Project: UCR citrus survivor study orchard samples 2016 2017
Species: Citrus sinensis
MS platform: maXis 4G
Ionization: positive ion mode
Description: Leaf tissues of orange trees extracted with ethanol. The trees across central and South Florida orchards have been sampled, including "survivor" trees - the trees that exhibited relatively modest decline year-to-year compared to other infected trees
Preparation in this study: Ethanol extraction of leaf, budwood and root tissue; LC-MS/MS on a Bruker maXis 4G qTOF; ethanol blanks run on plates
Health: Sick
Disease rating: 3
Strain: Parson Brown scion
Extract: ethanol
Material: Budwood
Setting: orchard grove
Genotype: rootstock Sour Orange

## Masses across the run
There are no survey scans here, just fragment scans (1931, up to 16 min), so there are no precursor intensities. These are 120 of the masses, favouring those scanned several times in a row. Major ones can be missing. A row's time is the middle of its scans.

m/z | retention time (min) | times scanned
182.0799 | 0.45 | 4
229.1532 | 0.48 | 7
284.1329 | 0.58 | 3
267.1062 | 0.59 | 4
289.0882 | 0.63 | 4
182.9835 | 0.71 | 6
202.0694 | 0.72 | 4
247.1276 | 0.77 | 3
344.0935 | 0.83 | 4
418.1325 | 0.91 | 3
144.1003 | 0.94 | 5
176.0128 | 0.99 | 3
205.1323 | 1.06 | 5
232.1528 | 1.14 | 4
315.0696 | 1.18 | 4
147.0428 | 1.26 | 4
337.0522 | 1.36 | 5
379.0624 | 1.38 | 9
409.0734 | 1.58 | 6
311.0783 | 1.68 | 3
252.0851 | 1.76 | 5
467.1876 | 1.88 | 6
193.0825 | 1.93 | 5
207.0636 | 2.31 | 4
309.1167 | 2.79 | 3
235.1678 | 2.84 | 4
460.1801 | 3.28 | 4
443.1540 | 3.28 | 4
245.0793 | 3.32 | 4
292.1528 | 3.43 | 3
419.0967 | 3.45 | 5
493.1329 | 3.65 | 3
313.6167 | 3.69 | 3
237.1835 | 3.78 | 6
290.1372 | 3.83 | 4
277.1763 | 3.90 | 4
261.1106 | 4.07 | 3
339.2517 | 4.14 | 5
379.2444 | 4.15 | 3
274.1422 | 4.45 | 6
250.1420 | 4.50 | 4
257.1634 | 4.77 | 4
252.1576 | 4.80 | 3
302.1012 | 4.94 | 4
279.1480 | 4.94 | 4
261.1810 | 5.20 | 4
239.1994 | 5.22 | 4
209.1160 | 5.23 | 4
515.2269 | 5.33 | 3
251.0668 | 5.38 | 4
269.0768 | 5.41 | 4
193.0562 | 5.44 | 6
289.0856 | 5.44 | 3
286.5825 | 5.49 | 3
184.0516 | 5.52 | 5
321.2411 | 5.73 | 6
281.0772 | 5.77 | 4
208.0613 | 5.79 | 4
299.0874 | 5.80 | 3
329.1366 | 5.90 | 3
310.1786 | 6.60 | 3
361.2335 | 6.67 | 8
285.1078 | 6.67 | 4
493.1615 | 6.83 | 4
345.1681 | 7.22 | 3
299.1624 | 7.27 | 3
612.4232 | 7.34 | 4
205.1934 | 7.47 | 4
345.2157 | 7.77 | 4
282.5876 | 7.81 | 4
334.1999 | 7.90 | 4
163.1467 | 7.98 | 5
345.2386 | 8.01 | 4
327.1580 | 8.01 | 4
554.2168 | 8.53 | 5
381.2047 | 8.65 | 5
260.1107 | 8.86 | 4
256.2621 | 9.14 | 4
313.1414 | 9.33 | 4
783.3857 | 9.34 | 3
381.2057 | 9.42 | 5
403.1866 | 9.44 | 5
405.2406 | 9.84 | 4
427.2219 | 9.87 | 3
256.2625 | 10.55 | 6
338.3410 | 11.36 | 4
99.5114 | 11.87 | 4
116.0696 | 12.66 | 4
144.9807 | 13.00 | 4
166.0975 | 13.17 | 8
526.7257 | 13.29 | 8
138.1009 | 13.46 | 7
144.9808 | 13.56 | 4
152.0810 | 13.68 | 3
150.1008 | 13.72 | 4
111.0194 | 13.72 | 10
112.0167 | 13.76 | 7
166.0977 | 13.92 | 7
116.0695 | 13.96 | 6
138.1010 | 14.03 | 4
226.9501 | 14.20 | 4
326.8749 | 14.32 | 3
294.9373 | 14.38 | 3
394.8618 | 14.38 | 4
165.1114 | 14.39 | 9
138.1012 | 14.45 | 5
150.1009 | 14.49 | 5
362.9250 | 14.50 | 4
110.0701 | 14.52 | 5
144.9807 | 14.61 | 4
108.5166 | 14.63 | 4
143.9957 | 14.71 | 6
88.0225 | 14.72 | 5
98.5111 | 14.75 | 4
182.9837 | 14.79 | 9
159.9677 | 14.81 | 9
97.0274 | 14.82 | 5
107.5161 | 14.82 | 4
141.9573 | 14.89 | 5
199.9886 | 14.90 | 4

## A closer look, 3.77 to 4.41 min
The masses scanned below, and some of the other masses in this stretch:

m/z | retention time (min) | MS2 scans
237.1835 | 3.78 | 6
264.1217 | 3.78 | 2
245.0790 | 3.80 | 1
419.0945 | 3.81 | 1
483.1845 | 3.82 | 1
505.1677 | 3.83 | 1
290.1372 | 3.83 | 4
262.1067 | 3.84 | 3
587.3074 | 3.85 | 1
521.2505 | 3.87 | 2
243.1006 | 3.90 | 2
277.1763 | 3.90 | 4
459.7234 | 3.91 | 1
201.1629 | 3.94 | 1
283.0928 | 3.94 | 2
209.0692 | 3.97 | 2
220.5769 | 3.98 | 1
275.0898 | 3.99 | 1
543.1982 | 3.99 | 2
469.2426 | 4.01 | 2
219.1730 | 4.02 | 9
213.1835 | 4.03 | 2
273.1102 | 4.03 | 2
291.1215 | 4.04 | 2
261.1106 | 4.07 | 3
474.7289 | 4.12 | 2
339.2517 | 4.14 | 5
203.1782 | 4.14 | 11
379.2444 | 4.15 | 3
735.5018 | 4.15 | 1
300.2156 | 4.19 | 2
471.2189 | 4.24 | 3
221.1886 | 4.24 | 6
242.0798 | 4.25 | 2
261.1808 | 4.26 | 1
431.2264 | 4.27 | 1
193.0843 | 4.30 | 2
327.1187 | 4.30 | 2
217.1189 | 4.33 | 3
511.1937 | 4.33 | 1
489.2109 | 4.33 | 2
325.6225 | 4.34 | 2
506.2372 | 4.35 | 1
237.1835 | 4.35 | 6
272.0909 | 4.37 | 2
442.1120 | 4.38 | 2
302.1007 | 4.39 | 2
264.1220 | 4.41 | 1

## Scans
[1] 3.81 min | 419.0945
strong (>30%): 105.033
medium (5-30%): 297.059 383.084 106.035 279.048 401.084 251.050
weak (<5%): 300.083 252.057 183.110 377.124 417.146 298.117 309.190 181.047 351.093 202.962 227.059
Ion formula C20H19O10+; adduct and structure open. Estimated probability 0.91.
Annotated peaks: 105.033: C7H5O+; 279.048: C13H11O7+; 401.084: C20H17O9+ loss of H2O

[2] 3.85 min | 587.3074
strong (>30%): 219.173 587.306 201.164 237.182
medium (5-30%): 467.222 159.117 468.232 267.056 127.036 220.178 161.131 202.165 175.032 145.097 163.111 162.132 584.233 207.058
Small ions: 163.111 C11H15O+, 161.131 C12H17+. Formula: undetermined. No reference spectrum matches.

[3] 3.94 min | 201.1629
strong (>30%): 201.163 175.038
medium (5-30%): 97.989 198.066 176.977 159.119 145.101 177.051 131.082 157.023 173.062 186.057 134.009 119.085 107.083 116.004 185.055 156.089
Tentative composition C15H21+. This ion alone may not settle the call.

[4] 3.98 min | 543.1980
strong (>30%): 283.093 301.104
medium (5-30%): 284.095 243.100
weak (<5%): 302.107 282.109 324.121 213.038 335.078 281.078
Ion formula C30H32NaO8+; adduct and structure open. Estimated probability 0.94.
Annotated peaks: 283.093: C15H16NaO4+; 301.104: C17H17O5+

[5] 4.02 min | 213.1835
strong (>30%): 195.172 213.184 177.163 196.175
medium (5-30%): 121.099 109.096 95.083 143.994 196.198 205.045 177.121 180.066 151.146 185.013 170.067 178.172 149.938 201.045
Ion formula C13H25O2+; adduct and structure open.

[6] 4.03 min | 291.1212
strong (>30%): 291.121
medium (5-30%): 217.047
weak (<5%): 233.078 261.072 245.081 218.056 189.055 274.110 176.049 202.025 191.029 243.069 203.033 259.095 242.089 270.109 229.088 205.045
Ion formula C16H19O5+; adduct and structure open. Estimated probability 0.98.
Annotated peaks: 202.025: C11H6O4+•; 203.033: C11H7O4+ loss of C5H12O; 217.047: C12H9O4+ loss of C4H10O; 218.056: C12H10O4+•; 259.095: C15H15O4+ loss of CH4O; 291.121: precursor

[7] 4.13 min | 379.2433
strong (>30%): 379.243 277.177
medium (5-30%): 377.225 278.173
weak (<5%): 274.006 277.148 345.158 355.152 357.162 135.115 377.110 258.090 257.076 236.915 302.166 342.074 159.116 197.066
Tentative composition C20H36NaO5+. Estimated probability 0.69.
Possible structures for C20H36O5 [M+Na]+ (probability): 13% PGF1alpha (LMFA03010137), CCCCCC(O)C=CC1C(O)CC(O)C1CCCCCCC(=O)O; 87% something else
Annotated peaks: 159.116: C12H15+; 277.177: C17H25O3+; 379.243: precursor

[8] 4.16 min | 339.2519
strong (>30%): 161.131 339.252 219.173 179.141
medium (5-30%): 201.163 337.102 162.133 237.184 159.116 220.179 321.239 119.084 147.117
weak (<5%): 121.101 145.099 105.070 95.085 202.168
Likely formula C20H34O4 ([M+H]+, ion C20H35O4+). Estimated probability 0.91.
Annotated peaks: 119.084: C9H11+; 121.101: C9H13+; 159.116: C12H15+; 161.131: C12H17+; 179.141: C12H19O+; 219.173: C15H23O+; 237.184: C15H25O2+; 321.239: C20H33O3+ loss of H2O; 339.252: precursor

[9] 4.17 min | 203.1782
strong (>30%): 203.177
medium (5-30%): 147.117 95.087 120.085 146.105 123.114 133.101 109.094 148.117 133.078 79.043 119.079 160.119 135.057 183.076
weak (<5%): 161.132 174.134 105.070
Ion formula C15H23+; adduct and structure open.

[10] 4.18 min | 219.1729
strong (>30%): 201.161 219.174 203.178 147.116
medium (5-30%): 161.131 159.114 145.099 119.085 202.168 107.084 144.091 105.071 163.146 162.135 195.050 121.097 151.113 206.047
Neutral losses: H2O to 201.161. Small ions: 163.146 C12H19+, 161.131 C12H17+, 119.085 C9H11+, 107.084 C8H11+. Formula: undetermined. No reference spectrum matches.

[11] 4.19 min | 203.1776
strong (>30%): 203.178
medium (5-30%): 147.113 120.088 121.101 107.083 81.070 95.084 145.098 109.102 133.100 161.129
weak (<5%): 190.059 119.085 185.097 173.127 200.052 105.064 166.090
Ion formula C15H23+; adduct and structure open.

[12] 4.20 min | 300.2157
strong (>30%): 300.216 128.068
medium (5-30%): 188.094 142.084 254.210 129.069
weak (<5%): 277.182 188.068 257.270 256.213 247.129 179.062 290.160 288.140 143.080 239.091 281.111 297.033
Tentative composition C16H30NO4+. A better scan would help confirm this.

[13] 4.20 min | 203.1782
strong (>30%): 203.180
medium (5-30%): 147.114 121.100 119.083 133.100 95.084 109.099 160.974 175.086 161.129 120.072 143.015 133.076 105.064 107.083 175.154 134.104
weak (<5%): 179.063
Small ions: 133.100 C10H13+, 121.100 C9H13+, 95.084 C7H11+. Formula: undetermined. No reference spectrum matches.

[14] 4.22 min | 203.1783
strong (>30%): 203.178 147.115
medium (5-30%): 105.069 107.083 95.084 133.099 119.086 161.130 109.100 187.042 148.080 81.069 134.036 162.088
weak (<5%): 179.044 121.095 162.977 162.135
Ion formula C15H23+; adduct and structure open. A better scan would help confirm this.

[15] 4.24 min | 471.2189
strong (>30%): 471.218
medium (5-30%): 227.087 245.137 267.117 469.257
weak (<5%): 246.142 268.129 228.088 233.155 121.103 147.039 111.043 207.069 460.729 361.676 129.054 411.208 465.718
Tentative composition C21H36NaO10+. A better scan would help confirm this.

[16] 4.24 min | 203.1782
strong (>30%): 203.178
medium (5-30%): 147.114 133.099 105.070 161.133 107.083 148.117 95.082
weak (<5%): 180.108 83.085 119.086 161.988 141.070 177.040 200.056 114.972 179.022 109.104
Ion formula C15H23+; adduct and structure open.

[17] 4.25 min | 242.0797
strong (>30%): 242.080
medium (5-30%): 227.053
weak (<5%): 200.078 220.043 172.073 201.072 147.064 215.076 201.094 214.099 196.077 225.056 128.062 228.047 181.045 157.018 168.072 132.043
Tentative composition C14H12NO3+.

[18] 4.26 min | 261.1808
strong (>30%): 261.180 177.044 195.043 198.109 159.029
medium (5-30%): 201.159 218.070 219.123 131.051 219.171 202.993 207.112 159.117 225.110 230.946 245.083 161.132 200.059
Neutral losses: C2H2O to 219.171, C2H4O2 to 201.159. Formula: undetermined. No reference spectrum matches.

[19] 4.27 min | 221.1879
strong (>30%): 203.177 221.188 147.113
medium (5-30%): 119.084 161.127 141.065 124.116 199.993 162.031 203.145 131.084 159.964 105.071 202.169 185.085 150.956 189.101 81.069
Tentative composition C15H25O+.

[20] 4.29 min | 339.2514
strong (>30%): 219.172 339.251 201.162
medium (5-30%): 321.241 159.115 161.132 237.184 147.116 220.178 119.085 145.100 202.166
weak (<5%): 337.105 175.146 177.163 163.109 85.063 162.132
Likely formula C20H34O4 ([M+H]+, ion C20H35O4+). Estimated probability 0.93.
Annotated peaks: 119.085: C9H11+; 145.100: C11H13+; 147.116: C11H15+; 159.115: C12H15+; 161.132: C12H17+; 219.172: C15H23O+; 237.184: C15H25O2+; 339.251: precursor

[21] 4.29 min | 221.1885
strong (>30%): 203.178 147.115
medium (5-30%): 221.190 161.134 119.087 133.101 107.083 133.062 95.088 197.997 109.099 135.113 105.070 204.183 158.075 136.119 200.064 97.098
Ion formula C15H25O+; adduct and structure open. Estimated probability 1.00.
Annotated peaks: 105.070: C8H9+; 133.101: C10H13+ loss of C5H12O; 147.115: C11H15+ loss of C4H10O; 203.178: C15H23+ loss of H2O; 221.190: precursor

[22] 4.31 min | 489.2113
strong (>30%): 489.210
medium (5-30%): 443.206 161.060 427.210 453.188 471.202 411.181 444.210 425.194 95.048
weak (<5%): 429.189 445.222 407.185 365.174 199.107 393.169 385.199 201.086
Neutral losses: 2 H2O to 453.188, CH2O2 to 443.206, C2H4O2 to 429.189, CH2O2 + H2O to 425.194. Small ions: 95.048 C6H7O+. Formula: undetermined. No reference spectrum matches.

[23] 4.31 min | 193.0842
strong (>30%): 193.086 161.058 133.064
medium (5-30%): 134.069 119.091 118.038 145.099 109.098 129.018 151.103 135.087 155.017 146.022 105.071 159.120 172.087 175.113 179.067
Neutral losses: CH4O to 161.058, C2H4O2 to 133.064. Tentative formulas, best first: C11H13O3+ 0.14. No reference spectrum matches.

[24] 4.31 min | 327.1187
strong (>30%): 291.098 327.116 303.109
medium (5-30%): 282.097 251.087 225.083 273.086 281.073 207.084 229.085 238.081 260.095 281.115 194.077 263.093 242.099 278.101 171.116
Neutral losses: 2 H2O to 291.098, CH3NO to 282.097, 3 H2O to 273.086. Small ions: 171.116 C13H15+. Formula: undetermined. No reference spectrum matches.

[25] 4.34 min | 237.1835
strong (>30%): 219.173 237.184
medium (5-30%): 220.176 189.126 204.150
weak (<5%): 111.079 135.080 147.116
Ion formula C15H25O2+; adduct and structure open. Estimated probability 1.00.
Annotated peaks: 189.126: C13H17O+; 219.173: C15H23O+ loss of H2O; 237.184: precursor

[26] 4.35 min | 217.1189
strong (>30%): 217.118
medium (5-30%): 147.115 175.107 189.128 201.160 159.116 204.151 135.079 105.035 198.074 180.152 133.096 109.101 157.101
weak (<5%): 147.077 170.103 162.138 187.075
Tentative composition C12H18NaO2+. This ion alone may not settle the call.

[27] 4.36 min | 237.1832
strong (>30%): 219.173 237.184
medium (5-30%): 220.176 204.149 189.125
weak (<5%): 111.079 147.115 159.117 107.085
Likely formula C15H24O2 ([M+H]+, ion C15H25O2+). Estimated probability 0.97.
Possible structures for C15H24O2 [M+H]+ (probability): 24% CC1=CC2C(CC1=O)C(C)CC(O)C2C(C)C; 21% Carissone, CC1=C2CC(C(C)(C)O)CCC2(C)CCC1=O; 4% 11-hydroxyeremophil-1(10)-en-2-one, CC1CC(=O)C=C2CCC(C(C)(C)O)CC21C; 3% CC1CC(=O)C2=C1CC(C(C)(C)O)CCC2C; 48% something else
Annotated peaks: 111.079: C7H11O+; 147.115: C11H15+ loss of C4H10O2; 204.149: C14H20O+•; 219.173: C15H23O+ loss of H2O; 237.184: precursor

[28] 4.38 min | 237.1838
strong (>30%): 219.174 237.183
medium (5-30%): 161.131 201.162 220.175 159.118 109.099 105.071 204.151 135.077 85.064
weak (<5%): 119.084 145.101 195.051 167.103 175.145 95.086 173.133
Ion formula C15H25O2+; adduct and structure open. A better scan would help confirm this.

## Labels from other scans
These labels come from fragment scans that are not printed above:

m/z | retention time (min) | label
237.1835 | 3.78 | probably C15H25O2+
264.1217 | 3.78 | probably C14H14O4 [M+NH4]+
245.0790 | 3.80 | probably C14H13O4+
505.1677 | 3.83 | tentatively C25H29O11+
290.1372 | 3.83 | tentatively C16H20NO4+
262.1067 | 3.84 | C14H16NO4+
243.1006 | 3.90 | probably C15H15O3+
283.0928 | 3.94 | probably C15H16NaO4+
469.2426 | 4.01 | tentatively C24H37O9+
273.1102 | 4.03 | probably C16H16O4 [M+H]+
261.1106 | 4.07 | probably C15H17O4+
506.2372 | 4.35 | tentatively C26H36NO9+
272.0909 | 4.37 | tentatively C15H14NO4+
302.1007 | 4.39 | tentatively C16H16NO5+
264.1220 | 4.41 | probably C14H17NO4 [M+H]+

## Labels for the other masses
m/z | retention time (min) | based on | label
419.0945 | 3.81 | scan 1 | C20H19O10+
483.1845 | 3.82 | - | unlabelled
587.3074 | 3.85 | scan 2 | unlabelled
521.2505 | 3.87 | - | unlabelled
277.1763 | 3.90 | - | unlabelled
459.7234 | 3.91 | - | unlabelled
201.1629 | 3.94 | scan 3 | tentatively C15H21+
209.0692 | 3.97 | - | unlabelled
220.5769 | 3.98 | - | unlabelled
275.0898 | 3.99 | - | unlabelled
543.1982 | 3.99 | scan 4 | C30H32NaO8+
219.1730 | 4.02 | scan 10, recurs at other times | unlabelled (perhaps background, or a peak's tail)
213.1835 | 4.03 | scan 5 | probably C13H25O2+
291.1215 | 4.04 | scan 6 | C16H19O5+
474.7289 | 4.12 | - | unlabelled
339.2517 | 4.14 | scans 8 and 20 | probably C20H34O4 [M+H]+
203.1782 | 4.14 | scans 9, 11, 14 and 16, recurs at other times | probably C15H23+ (perhaps background, or a peak's tail)
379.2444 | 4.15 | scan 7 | tentatively C20H36NaO5+
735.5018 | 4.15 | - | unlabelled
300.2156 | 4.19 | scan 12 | tentatively C16H30NO4+
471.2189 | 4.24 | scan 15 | tentatively C21H36NaO10+
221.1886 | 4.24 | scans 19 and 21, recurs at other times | tentatively C15H25O+ (perhaps background, or a peak's tail)
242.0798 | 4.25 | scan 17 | tentatively C14H12NO3+
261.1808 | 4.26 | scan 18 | unlabelled
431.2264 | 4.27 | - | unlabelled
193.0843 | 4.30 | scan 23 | unlabelled
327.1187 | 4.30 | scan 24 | unlabelled
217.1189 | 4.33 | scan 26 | tentatively C12H18NaO2+
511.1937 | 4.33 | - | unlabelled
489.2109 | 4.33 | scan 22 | unlabelled
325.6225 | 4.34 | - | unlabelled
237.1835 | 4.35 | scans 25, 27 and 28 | probably C15H24O2 [M+H]+
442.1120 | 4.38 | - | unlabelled